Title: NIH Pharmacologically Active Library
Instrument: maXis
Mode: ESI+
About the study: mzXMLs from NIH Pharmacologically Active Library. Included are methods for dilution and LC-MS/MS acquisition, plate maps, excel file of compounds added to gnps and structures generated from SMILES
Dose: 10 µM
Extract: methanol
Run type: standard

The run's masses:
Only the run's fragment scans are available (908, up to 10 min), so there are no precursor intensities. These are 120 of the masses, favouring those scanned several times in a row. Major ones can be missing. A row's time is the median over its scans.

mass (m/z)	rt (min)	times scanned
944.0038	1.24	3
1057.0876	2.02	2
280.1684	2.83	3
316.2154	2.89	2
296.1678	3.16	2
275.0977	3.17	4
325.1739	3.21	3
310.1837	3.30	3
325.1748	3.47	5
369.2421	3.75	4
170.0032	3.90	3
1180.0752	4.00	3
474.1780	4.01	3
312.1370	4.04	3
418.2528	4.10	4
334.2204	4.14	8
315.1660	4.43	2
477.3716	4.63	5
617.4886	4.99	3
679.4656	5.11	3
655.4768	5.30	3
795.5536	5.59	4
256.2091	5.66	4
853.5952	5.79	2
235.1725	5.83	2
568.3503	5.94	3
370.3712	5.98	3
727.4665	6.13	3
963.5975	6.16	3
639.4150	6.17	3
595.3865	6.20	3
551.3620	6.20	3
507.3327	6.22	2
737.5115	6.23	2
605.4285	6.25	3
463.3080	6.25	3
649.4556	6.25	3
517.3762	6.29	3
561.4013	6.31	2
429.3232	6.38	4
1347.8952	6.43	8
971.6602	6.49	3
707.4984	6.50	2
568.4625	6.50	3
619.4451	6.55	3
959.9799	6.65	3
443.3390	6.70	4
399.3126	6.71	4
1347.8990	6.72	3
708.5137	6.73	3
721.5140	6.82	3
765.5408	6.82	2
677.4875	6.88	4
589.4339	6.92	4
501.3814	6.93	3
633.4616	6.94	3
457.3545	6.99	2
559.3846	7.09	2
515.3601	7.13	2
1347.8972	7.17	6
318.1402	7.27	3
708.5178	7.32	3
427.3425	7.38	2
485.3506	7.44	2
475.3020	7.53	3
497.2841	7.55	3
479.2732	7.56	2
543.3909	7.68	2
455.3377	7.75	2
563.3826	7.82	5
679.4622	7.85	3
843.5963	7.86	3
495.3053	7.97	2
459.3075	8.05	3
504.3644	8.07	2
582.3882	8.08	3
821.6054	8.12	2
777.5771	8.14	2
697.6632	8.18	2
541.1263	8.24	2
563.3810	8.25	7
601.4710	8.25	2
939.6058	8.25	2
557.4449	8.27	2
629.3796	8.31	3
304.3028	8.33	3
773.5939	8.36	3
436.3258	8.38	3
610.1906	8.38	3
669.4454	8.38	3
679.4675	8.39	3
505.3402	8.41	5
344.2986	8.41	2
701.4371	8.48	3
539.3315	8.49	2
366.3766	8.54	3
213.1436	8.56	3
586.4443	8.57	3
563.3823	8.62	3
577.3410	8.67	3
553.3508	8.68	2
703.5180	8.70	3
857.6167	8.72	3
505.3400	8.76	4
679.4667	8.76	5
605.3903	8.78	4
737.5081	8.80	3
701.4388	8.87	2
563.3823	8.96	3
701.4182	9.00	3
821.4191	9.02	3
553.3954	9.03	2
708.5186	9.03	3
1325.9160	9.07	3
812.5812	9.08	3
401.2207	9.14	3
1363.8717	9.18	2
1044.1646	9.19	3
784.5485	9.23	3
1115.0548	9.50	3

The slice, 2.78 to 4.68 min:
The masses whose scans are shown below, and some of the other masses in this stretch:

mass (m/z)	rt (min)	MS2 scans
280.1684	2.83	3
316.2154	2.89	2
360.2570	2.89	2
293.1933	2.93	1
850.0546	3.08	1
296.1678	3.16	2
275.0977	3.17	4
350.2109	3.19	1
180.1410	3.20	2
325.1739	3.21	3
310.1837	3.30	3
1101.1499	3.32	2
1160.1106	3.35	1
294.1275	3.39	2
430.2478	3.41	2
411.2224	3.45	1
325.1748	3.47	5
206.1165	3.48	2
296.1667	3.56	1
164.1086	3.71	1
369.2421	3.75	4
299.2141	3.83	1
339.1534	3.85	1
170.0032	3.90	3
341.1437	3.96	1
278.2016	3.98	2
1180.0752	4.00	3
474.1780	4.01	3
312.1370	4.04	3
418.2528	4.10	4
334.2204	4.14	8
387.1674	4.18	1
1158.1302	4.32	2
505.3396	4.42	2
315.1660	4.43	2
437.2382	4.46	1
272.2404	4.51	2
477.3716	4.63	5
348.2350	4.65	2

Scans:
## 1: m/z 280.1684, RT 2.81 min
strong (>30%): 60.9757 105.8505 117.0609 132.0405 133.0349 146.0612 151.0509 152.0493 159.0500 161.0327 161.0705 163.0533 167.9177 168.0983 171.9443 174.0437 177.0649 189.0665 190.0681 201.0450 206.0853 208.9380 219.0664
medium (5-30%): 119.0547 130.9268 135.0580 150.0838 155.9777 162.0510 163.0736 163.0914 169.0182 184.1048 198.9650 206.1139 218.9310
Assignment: Ion formula C14H22N3O3+; adduct and structure open. Much of the strong signal is not assigned to this ion.

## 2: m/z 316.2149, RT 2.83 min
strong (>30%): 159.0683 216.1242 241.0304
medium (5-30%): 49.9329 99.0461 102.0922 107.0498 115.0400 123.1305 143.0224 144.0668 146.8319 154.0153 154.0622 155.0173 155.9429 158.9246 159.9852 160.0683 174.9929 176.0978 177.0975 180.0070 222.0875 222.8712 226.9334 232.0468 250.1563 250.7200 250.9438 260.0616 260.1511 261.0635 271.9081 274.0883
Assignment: Ion formula probably C16H30NO5+. A better scan would help confirm this.

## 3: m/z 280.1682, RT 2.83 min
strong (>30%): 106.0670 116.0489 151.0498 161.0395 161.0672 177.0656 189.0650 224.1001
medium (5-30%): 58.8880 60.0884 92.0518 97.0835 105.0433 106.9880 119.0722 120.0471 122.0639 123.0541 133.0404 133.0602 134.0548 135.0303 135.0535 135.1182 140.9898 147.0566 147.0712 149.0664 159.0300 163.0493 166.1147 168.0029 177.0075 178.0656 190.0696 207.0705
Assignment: Ion formula C14H22N3O3+; adduct and structure open. Much of the strong signal is not assigned to this ion.

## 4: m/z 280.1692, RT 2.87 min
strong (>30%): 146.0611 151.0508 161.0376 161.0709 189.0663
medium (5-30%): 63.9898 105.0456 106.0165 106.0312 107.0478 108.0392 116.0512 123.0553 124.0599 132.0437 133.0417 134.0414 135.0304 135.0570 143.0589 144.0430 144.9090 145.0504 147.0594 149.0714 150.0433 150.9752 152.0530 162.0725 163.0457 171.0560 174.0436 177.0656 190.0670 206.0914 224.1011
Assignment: [M+H]+ of C14H21N3O3; best candidate, uncertain: CC(C)(C)NCC(O)COc1cccc2nc(O)[nH]c12. Much of the strong signal is not assigned to this ion.

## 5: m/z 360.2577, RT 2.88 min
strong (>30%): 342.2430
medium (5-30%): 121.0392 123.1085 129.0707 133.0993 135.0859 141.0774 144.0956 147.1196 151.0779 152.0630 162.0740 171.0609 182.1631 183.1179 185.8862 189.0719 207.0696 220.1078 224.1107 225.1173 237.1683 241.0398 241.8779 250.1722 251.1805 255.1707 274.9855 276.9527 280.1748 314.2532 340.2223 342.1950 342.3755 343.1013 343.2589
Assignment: Ion formula C22H34NO3+; adduct and structure open. A better scan would help confirm this. Much of the strong signal is not assigned to this ion.

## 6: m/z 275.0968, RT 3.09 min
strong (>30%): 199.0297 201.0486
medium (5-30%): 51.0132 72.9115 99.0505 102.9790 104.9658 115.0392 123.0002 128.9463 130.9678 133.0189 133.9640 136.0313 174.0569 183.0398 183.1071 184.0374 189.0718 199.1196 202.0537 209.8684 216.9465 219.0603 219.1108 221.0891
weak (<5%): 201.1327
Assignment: Ion formula probably C14H16N2O2P+. Much of the strong signal is not assigned to this ion.

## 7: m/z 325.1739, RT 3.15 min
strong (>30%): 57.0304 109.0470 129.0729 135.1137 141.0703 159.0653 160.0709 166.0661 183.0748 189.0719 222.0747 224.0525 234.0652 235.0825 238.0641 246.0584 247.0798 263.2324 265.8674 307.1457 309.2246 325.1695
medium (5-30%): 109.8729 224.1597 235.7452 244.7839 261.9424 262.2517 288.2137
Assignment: Ion formula probably C20H22FN2O+. Much of the strong signal is not assigned to this ion.

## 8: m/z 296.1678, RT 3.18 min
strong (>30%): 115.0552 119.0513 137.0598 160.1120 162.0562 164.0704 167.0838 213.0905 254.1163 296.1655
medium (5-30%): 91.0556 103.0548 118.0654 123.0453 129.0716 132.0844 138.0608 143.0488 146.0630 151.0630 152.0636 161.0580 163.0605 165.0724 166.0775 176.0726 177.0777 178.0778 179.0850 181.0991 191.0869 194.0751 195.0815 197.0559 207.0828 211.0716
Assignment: [M+H]+ of C19H21NO2; best candidate, uncertain: SKF-77, C=CCN1CCc2cc(O)c(O)cc2C(c2ccccc2)C1.
Possible structures for C19H21NO2 [M+H]+ (probability):
  SKF-77, C=CCN1CCc2cc(O)c(O)cc2C(c2ccccc2)C1 58%
  other 42%
Assigned peaks:
  296.1655 C19H22NO2+ precursor
  254.1163 C16H16NO2+ (C3H6 lost)
  213.0905 C14H13O2+ (C5H9N lost)
  195.0815 C14H11O+
  191.0869 C15H11+
  181.0991 C14H13+
  179.0850 C14H11+
  167.0838 C13H11+
  164.0704 C9H10NO2+
  162.0562 C9H8NO2+
  161.0580 C10H9O2+
  160.1120 C11H14N+
  143.0488 C10H7O+
  137.0598 C8H9O2+
  123.0453 C7H7O2+
  118.0654 C8H8N+
  115.0552 C9H7+
  103.0548 C8H7+
  91.0556 C7H7+

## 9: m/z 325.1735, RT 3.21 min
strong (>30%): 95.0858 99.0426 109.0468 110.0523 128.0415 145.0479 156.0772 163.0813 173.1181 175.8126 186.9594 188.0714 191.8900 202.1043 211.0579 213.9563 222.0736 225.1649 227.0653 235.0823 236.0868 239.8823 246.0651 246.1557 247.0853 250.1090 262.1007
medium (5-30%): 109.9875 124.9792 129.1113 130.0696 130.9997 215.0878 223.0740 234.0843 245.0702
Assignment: Ion formula probably C20H22FN2O+. Much of the strong signal is not assigned to this ion.

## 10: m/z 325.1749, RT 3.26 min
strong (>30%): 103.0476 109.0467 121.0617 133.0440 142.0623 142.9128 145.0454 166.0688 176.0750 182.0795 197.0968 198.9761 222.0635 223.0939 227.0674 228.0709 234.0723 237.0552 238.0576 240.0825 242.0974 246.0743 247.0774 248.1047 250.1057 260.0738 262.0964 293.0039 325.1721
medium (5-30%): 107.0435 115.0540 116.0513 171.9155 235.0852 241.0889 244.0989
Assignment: Ion formula probably C20H22FN2O+. A better scan would help confirm this. Much of the strong signal is not assigned to this ion.

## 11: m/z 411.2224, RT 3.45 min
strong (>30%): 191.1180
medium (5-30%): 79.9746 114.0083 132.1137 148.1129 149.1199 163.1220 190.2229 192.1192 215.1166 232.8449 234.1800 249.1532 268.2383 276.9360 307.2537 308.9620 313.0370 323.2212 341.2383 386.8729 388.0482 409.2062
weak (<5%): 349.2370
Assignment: Likely Risperidone, Cc1nc2n(c(=O)c1CCN1CCC(c3noc4cc(F)ccc34)CC1)CCCC2 (C23H27FN4O2, [M+H]+).
Possible structures for C23H27FN4O2 [M+H]+ (probability):
  Risperidone, Cc1nc2n(c(=O)c1CCN1CCC(c3noc4cc(F)ccc34)CC1)CCCC2 71%
  Cc1nc2n(c(=O)c1CCN1CCC(c3noc4ccc(F)cc34)CC1)CCCC2 4%
  other 25%
Assigned peaks:
  249.1532 C13H18FN4+
  149.1199 C5H14FN4+
  132.1137 C5H14N3O+

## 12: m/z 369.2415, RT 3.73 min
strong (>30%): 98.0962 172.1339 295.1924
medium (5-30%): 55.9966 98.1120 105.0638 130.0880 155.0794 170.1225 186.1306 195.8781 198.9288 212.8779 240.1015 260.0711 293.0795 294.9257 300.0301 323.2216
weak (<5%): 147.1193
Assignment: [M+H]+ of C19H32N2O5: Perindopril, CCCC(NC(C)C(=O)N1C(C(=O)O)CC2CCCCC21)C(=O)OCC, or an isomer much like it.
Possible structures for C19H32N2O5 [M+H]+ (probability):
  Perindopril, CCCC(NC(C)C(=O)N1C(C(=O)O)CC2CCCCC21)C(=O)OCC 47%
  other 53%
Assigned peaks:
  295.1924 C17H27O4+ (C2H6N2O lost)
  172.1339 C9H18NO2+
  155.0794 C7H11N2O2+
  105.0638 C3H9N2O2+
  98.0962 C6H12N+

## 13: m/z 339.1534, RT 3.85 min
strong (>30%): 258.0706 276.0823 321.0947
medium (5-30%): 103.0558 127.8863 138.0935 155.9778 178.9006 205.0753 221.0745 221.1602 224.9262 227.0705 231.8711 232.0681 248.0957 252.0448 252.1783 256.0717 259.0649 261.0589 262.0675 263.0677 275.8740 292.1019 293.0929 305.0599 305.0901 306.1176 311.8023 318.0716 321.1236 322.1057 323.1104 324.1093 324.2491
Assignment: Ion formula probably C20H20FN2O2+. A better scan would help confirm this. Much of the strong signal is not assigned to this ion.

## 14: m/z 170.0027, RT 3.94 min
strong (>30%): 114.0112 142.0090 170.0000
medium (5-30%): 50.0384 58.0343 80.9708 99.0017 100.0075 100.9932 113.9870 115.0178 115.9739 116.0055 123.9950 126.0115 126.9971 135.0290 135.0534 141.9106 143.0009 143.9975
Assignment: Likely chlorzoxazone, Oc1nc2cc(Cl)ccc2o1 (C7H4ClNO2, [M+H]+).

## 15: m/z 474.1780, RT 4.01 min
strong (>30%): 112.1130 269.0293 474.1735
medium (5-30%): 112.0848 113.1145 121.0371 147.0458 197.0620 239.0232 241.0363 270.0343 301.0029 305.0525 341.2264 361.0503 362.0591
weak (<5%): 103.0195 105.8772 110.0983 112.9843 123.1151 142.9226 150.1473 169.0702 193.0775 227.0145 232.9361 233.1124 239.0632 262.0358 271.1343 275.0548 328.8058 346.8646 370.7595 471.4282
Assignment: Likely raloxifene, O=C(c1ccc(OCCN2CCCCC2)cc1)c1c(-c2ccc(O)cc2)sc2cc(O)ccc12 (C28H27NO4S, [M+H]+).
Possible structures for C28H27NO4S [M+H]+ (probability):
  raloxifene, O=C(c1ccc(OCCN2CCCCC2)cc1)c1c(-c2ccc(O)cc2)sc2cc(O)ccc12 78%
  O=C(c1ccc(OCCN2CCCCC2)cc1)c1c(O)ccc2cc(-c3ccc(O)cc3)sc12 5%
  other 17%
Assigned peaks:
  474.1735 C28H28NO4S+ precursor
  361.0503 C21H13O4S+ from *Oc1ccc(C(=O)c2c(-c3ccc(O)cc3)sc3cc(O)ccc23)cc1
  275.0548 C18H11OS+
  197.0620 C10H13O2S+
  147.0458 C6H11O2S+
  123.1151 C9H15+
  112.1130 C7H14N+ from *CCN1CCCCC1
  103.0195 C4H7OS+

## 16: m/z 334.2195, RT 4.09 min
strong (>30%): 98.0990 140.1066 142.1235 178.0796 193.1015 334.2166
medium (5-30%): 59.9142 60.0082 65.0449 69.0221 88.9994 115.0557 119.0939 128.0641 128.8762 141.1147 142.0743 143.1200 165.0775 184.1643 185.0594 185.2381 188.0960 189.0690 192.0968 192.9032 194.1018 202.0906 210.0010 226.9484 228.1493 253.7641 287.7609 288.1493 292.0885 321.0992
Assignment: [M+H]+ of C23H27NO: Deptropine, CN1C2CCC1CC(OC1c3ccccc3CCc3ccccc31)C2. Much of the strong signal is not assigned to this ion.

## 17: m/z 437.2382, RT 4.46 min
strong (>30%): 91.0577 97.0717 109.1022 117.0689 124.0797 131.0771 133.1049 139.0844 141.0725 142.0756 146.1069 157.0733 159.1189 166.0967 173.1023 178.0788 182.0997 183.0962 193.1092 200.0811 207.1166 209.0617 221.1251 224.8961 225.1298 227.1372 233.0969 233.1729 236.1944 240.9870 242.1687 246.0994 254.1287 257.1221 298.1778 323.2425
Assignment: [M+H]+ of C24H33FO6; a weak lead is flurandrenolide, CC1(C)OC2CC3C4CC(F)C5=CC(=O)CCC5(C)C4C(O)CC3(C)C2(C(=O)CO)O1 or something close to it. A better scan would help confirm this.
Possible structures for C24H33FO6 [M+H]+ (probability):
  flurandrenolide, CC1(C)OC2CC3C4CC(F)C5=CC(=O)CCC5(C)C4C(O)CC3(C)C2(C(=O)CO)O1 37%
  CC1(C)OC2CC3C4CC=C5CC(=O)CCC5(C)C4(F)C(O)CC3(C)C2(C(=O)CO)O1 9%
  other 54%
Assigned peaks:
  233.1729 C12H25O4+
  225.1298 C13H18FO2+
  209.0617 C11H10FO3+
  159.1189 C9H16FO+
  141.0725 C8H10FO+
  109.1022 C8H13+

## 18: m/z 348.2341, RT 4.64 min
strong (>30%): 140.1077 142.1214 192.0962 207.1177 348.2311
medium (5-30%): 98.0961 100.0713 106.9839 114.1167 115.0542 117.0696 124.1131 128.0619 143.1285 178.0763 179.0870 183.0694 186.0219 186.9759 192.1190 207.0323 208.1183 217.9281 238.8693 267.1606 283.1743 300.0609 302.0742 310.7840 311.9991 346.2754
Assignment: C24H30NO+; most likely C24H29NO as [M+H]+. No structure assigned.
Possible structures for C24H29NO [M+H]+ (probability):
  CN1C2CCC1CC(OC1c3ccccc3CCCc3ccccc31)C2 21%
  Cc1ccc2c(c1)C(OC1CC3CCC(C1)N3C)c1ccccc1CC2 21%
  Cc1cccc2c1CCc1ccccc1C2OC1CC2CCC(C1)N2C 17%
  other 41%
Assigned peaks:
  348.2311 C24H30NO+ precursor
  207.1177 C16H15+
  179.0870 C14H11+
  142.1214 C8H16NO+
  140.1077 C8H14NO+
  124.1131 C8H14N+
  117.0696 C9H9+
  115.0542 C9H7+
  98.0961 C6H12N+

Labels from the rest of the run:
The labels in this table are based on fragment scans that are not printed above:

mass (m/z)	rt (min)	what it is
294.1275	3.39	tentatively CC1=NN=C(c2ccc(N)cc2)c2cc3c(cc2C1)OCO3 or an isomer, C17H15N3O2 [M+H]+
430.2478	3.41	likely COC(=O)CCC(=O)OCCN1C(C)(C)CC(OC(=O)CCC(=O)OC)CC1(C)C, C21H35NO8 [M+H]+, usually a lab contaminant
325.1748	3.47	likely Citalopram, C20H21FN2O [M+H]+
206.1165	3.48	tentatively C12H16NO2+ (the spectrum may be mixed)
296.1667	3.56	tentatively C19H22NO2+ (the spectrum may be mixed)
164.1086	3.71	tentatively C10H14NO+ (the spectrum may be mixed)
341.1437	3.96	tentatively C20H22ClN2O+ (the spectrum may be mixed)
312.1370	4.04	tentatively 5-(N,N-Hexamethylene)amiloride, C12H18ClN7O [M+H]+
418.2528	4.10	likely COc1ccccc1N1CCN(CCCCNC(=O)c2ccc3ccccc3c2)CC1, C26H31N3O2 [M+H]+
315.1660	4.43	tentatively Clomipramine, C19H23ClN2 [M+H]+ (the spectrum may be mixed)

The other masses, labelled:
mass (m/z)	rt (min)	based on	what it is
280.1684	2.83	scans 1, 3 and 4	tentatively CC(C)(C)NCC(O)COc1cccc2nc(O)[nH]c12, C14H21N3O3 [M+H]+ (the spectrum may be mixed)
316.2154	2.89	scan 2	tentatively C16H30NO5+
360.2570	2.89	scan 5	probably C22H34NO3+ (the spectrum may be mixed)
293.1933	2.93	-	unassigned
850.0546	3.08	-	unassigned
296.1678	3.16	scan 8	tentatively SKF-77, C19H21NO2 [M+H]+
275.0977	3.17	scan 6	tentatively C14H16N2O2P+ (the spectrum may be mixed)
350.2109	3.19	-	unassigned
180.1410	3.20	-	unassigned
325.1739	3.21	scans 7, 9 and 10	tentatively C20H22FN2O+ (the spectrum may be mixed)
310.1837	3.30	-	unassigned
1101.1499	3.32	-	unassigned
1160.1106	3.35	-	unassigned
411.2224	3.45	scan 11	likely Risperidone, C23H27FN4O2 [M+H]+
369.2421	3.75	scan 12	Perindopril or an isomer, C19H32N2O5 [M+H]+
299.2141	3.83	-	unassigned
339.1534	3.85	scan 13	tentatively C20H20FN2O2+ (the spectrum may be mixed)
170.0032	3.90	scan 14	likely chlorzoxazone, C7H4ClNO2 [M+H]+
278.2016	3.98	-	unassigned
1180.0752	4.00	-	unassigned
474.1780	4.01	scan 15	likely raloxifene, C28H27NO4S [M+H]+
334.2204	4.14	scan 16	likely Deptropine, C23H27NO [M+H]+ (the spectrum may be mixed)
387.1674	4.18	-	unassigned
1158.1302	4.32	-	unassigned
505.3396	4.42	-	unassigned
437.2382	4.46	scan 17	tentatively flurandrenolide or an isomer, C24H33FO6 [M+H]+
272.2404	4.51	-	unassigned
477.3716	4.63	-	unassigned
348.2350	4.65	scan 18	probably C24H29NO [M+H]+